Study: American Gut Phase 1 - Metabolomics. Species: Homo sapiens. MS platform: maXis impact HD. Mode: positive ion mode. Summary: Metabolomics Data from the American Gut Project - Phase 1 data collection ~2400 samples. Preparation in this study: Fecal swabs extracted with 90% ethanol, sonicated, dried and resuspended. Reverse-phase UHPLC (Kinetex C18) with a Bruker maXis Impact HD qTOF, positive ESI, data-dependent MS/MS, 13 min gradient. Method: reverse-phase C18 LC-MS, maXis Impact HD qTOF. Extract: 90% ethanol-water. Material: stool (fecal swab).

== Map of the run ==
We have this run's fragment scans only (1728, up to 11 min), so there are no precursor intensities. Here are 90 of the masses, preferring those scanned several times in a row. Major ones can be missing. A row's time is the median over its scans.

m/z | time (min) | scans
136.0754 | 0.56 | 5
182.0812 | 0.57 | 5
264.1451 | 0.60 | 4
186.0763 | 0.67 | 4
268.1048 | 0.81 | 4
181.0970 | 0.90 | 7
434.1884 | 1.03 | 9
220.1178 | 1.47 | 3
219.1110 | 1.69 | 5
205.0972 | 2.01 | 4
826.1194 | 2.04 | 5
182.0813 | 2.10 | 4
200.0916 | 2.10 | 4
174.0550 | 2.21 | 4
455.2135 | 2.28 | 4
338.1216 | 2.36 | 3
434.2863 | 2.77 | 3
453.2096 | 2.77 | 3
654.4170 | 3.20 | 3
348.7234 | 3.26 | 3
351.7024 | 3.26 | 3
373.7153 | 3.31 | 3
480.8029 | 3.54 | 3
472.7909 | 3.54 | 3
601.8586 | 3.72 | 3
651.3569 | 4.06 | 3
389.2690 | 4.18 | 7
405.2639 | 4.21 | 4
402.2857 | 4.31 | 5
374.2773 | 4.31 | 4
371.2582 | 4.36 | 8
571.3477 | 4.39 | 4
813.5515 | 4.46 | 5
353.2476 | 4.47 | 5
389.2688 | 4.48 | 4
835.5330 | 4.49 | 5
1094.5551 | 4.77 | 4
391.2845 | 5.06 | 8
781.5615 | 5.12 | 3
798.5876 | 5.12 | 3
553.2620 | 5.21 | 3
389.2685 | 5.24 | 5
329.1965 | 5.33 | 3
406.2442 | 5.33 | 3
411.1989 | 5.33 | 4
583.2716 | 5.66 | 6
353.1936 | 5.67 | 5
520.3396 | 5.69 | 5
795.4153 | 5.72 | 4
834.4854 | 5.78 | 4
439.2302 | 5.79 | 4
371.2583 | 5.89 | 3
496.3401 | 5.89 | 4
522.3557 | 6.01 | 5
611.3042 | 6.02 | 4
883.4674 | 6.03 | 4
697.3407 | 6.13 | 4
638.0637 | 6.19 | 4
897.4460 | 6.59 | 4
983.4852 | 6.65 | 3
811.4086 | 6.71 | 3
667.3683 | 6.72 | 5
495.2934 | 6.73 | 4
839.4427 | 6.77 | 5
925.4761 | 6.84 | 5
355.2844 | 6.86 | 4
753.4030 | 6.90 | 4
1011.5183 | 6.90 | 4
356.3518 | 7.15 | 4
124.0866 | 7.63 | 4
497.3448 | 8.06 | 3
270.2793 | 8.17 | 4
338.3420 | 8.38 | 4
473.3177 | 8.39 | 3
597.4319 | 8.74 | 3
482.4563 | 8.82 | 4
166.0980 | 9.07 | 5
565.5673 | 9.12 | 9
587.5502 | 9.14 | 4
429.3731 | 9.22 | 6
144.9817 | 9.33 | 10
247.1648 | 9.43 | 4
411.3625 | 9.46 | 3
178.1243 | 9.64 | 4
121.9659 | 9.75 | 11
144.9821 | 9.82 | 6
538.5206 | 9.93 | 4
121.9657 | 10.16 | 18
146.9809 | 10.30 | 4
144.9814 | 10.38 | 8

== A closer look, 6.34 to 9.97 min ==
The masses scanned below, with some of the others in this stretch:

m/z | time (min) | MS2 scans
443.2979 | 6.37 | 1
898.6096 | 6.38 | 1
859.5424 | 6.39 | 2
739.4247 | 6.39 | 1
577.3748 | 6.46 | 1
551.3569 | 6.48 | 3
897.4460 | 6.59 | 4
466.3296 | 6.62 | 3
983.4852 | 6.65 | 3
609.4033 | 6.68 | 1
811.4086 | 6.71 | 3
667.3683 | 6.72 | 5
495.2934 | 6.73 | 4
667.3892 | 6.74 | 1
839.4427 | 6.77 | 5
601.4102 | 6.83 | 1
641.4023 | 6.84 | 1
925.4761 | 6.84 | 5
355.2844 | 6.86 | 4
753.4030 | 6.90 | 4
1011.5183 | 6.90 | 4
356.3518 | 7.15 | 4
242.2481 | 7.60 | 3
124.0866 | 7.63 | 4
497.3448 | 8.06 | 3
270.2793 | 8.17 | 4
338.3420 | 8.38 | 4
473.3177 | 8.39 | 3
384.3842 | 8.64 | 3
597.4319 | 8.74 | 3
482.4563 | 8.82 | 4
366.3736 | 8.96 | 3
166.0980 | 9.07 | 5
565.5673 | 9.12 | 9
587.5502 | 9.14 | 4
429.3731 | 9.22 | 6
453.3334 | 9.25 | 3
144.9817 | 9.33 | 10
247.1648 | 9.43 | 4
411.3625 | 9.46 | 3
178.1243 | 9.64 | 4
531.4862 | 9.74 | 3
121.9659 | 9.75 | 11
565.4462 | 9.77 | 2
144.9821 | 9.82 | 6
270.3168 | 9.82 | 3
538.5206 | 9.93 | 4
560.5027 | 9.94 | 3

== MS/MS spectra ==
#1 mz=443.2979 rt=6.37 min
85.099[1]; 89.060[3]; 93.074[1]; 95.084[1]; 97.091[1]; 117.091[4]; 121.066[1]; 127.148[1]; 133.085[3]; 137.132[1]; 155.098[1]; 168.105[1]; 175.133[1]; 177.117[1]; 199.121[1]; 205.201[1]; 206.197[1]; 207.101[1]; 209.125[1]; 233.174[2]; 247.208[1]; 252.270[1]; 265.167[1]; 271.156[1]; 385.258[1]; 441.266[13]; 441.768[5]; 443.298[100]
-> The ion is C22H44NaO7+. This ion alone may not settle the call.

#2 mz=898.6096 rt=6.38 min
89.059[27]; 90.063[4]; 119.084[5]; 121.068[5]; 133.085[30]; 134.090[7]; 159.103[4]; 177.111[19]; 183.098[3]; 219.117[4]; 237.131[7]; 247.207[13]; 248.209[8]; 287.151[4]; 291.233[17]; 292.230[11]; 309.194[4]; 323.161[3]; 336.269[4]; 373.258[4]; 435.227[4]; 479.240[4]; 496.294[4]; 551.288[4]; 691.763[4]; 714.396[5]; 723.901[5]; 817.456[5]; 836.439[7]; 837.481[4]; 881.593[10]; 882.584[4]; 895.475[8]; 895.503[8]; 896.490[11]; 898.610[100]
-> Ion formula probably C45H88NO16+.

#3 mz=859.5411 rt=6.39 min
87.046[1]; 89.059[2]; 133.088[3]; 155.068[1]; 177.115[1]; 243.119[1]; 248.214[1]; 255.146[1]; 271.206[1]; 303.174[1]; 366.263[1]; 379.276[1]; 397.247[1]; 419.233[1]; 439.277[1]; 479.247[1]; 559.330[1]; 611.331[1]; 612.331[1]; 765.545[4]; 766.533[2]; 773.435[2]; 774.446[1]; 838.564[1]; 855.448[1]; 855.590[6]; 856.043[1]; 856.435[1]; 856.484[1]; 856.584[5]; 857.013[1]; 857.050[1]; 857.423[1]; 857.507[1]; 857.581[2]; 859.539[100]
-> Ion formula probably C43H80NaO15+. A better scan would help confirm this.

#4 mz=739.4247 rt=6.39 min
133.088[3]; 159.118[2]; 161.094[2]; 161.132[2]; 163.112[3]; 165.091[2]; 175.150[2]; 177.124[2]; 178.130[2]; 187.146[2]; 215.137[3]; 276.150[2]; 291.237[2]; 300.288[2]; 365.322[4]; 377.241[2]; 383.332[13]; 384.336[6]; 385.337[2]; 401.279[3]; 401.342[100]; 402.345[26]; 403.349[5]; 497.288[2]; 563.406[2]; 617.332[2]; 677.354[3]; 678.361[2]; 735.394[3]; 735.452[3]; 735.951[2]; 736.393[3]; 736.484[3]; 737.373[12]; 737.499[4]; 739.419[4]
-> Best formula C42H52F2N8O2 as [M+H]+; not identified further.
Assigned peaks:
- 739.419: C42H53F2N8O2+ (precursor)
- 401.342: C27H45O2+

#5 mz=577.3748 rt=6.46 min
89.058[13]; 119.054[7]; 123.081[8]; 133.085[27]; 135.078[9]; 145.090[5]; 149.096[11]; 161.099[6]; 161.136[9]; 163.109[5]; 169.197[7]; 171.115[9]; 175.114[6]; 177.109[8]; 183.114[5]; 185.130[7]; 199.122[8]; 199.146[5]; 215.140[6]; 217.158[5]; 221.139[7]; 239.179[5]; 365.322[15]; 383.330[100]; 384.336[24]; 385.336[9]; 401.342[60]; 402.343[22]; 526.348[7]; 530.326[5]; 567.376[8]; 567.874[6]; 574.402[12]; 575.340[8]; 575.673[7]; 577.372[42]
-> Ion formula probably C33H53O8+. Estimated probability 0.57. Class: Steroids and steroid derivatives.
Assigned peaks:
- 577.372: C33H53O8+ (precursor)
- 401.342: C27H45O2+
- 384.336: C27H44O+•
- 383.330: C27H43O+
- 239.179: C18H23+
- 217.158: C15H21O+
- 149.096: C10H13O+
- 123.081: C8H11O+

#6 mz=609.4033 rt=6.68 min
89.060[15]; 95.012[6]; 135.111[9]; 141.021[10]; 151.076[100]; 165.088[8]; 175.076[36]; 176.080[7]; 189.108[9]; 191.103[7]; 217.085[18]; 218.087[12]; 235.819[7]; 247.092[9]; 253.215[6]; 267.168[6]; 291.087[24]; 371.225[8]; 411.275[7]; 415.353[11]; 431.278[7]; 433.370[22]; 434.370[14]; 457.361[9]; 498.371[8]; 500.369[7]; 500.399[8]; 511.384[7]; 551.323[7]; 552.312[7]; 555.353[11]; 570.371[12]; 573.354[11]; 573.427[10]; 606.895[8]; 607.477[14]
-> Precursor loses C6H8O6 to 433.370. Low-mass fragments fit 95.012 C5H3O2+, 89.060 C4H9O2+. Formula: undetermined. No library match.

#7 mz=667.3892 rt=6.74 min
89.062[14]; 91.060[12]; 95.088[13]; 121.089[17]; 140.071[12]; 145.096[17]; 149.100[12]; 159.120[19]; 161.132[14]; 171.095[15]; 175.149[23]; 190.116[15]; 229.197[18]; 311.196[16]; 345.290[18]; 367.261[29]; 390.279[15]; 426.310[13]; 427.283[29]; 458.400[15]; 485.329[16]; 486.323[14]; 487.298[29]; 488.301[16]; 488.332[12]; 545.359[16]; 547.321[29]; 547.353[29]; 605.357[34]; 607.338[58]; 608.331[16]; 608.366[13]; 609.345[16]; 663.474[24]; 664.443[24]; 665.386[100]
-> Low-mass fragments fit 161.132 C12H17+, 145.096 C6H13N2O2+. Formula: undetermined. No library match.

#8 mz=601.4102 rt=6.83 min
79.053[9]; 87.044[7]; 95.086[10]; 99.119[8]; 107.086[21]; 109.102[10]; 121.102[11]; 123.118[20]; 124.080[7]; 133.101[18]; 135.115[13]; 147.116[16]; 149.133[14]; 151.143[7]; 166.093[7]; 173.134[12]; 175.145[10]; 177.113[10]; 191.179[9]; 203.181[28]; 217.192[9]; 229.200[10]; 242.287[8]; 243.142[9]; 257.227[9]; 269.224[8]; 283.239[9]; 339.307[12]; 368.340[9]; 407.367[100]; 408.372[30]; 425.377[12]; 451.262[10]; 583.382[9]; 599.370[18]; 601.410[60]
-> Ion formula probably C36H57O7+.

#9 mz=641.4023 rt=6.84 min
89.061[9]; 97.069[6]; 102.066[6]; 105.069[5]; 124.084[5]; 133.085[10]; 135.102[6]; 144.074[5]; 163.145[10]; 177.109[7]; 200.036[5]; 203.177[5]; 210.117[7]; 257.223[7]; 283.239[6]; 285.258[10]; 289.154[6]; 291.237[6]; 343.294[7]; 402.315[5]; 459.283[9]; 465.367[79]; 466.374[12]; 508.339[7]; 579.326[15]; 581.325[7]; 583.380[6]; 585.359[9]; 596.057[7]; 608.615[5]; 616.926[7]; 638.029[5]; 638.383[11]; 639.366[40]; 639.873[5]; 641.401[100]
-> Ion formula probably C36H58NaO8+. Estimated probability 0.80.
Assigned peaks:
- 641.401: C36H58NaO8+ (precursor)
- 465.367: C30H50NaO2+
- 289.154: C19H22NaO+
- 135.102: C6H15O3+
- 105.069: C8H9+

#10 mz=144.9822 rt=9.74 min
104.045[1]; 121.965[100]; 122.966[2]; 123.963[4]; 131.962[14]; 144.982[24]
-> Likely inorganic or metal-containing ion. Estimated probability 0.80.

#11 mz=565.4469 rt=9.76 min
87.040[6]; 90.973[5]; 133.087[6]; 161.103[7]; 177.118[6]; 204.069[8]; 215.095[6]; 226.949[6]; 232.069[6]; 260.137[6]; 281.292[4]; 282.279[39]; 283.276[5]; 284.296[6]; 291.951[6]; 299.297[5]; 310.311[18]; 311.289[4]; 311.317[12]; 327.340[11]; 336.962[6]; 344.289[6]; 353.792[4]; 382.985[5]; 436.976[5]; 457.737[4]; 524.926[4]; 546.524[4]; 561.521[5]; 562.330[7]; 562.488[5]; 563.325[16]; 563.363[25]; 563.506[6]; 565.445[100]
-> Ion formula probably C32H62NaO6+. This ion alone may not settle the call.

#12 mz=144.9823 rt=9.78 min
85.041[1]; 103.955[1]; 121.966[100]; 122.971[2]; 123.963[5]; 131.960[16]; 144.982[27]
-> Likely inorganic or metal-containing ion. Estimated probability 0.80.

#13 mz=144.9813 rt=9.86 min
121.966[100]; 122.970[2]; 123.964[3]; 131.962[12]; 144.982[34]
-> Likely inorganic or metal-containing ion. Estimated probability 0.80.

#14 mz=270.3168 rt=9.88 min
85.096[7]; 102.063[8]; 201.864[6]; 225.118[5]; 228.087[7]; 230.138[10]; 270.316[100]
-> Ion formula probably C18H40N+. A better scan would help confirm this.

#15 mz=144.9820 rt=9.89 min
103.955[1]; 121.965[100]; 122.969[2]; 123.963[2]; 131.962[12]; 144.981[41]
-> Likely inorganic or metal-containing ion. Estimated probability 0.80.

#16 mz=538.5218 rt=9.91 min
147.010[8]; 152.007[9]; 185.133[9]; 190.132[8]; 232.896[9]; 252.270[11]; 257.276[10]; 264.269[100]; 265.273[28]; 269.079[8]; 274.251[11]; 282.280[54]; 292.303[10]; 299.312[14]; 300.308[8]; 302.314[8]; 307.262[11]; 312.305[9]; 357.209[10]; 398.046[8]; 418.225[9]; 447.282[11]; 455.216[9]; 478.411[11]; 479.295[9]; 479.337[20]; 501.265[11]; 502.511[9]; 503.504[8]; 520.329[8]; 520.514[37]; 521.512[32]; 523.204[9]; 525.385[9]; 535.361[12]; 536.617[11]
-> Lipid: Cer 18:1;O2/16:0 (C34H67NO3, [M+H]+).
Assigned peaks:
- 274.251: C19H32N+
- 264.269: C18H34N+

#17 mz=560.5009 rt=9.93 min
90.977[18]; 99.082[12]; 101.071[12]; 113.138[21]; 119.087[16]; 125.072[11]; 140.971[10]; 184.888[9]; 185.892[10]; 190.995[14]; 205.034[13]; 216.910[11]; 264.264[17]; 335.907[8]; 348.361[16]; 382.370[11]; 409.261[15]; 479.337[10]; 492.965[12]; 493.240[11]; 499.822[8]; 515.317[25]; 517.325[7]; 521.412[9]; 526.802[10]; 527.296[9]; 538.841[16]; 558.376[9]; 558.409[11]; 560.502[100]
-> Comes out with scan 16, and the two masses fit one molecule, C34H67NO3, as [M+H]+ there and [M+Na]+ here. Going by this scan only: Ion formula probably C36H66NO3+. A better scan would help confirm this.

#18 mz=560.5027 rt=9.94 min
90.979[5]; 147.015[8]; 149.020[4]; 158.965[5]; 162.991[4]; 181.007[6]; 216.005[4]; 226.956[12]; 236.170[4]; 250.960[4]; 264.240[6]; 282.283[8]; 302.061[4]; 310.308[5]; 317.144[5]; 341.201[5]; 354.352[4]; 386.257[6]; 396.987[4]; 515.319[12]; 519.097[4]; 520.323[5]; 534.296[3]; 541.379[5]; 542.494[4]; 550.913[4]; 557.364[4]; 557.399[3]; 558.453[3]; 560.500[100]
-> Comes out with scan 16, and together they fit one molecule, C34H67NO3, as [M+H]+ there and [M+Na]+ here. Going by this scan only: Ion formula probably C36H66NO3+. A better scan would help confirm this.

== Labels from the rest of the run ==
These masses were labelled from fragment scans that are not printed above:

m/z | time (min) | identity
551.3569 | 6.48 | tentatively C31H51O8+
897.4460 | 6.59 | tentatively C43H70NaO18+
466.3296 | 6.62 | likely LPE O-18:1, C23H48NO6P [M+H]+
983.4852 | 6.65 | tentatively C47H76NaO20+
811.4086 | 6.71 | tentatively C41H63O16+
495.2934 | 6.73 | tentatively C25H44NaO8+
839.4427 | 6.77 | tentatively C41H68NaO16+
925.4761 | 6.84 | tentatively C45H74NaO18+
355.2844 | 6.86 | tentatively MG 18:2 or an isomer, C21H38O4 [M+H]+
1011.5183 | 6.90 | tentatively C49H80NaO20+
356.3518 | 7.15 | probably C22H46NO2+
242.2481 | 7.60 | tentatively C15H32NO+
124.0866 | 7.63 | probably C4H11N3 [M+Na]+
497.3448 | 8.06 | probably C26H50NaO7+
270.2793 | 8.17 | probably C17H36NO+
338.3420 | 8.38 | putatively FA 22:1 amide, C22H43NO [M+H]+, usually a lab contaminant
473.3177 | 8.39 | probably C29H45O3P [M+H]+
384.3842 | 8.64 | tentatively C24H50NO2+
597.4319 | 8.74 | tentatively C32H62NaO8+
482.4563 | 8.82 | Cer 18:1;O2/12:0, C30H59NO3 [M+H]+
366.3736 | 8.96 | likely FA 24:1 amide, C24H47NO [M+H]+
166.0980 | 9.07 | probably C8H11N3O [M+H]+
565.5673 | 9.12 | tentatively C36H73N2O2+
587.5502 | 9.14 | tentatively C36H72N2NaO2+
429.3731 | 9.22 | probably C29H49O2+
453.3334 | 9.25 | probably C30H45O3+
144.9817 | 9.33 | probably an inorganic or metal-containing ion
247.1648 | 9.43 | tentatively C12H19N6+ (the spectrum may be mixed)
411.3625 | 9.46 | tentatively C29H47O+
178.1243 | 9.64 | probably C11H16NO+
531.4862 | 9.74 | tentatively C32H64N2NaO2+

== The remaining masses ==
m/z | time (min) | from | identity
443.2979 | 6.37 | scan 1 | probably C22H44NaO7+
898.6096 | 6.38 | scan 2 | tentatively C45H88NO16+, in a PEG-type series, so probably a contaminant
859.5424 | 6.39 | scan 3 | tentatively C43H80NaO15+
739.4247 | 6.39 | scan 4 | probably C42H52F2N8O2 [M+H]+
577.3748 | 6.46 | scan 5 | tentatively C33H53O8+
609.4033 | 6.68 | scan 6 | unknown
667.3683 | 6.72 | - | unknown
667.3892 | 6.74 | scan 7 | unknown
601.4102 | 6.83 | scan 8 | tentatively C36H57O7+
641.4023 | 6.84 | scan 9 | tentatively C36H58NaO8+
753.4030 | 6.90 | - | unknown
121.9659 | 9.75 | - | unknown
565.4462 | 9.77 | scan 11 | tentatively C32H62NaO6+
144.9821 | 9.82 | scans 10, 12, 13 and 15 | probably an inorganic or metal-containing ion
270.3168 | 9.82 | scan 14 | tentatively C18H40N+
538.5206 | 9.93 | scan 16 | Cer 18:1;O2/16:0, C34H67NO3 [M+H]+
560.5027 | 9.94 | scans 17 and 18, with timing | tentatively C36H66NO3+, though it may just be [M+Na]+ of the molecule that gives 538.5206 (Cer 18:1;O2/16:0)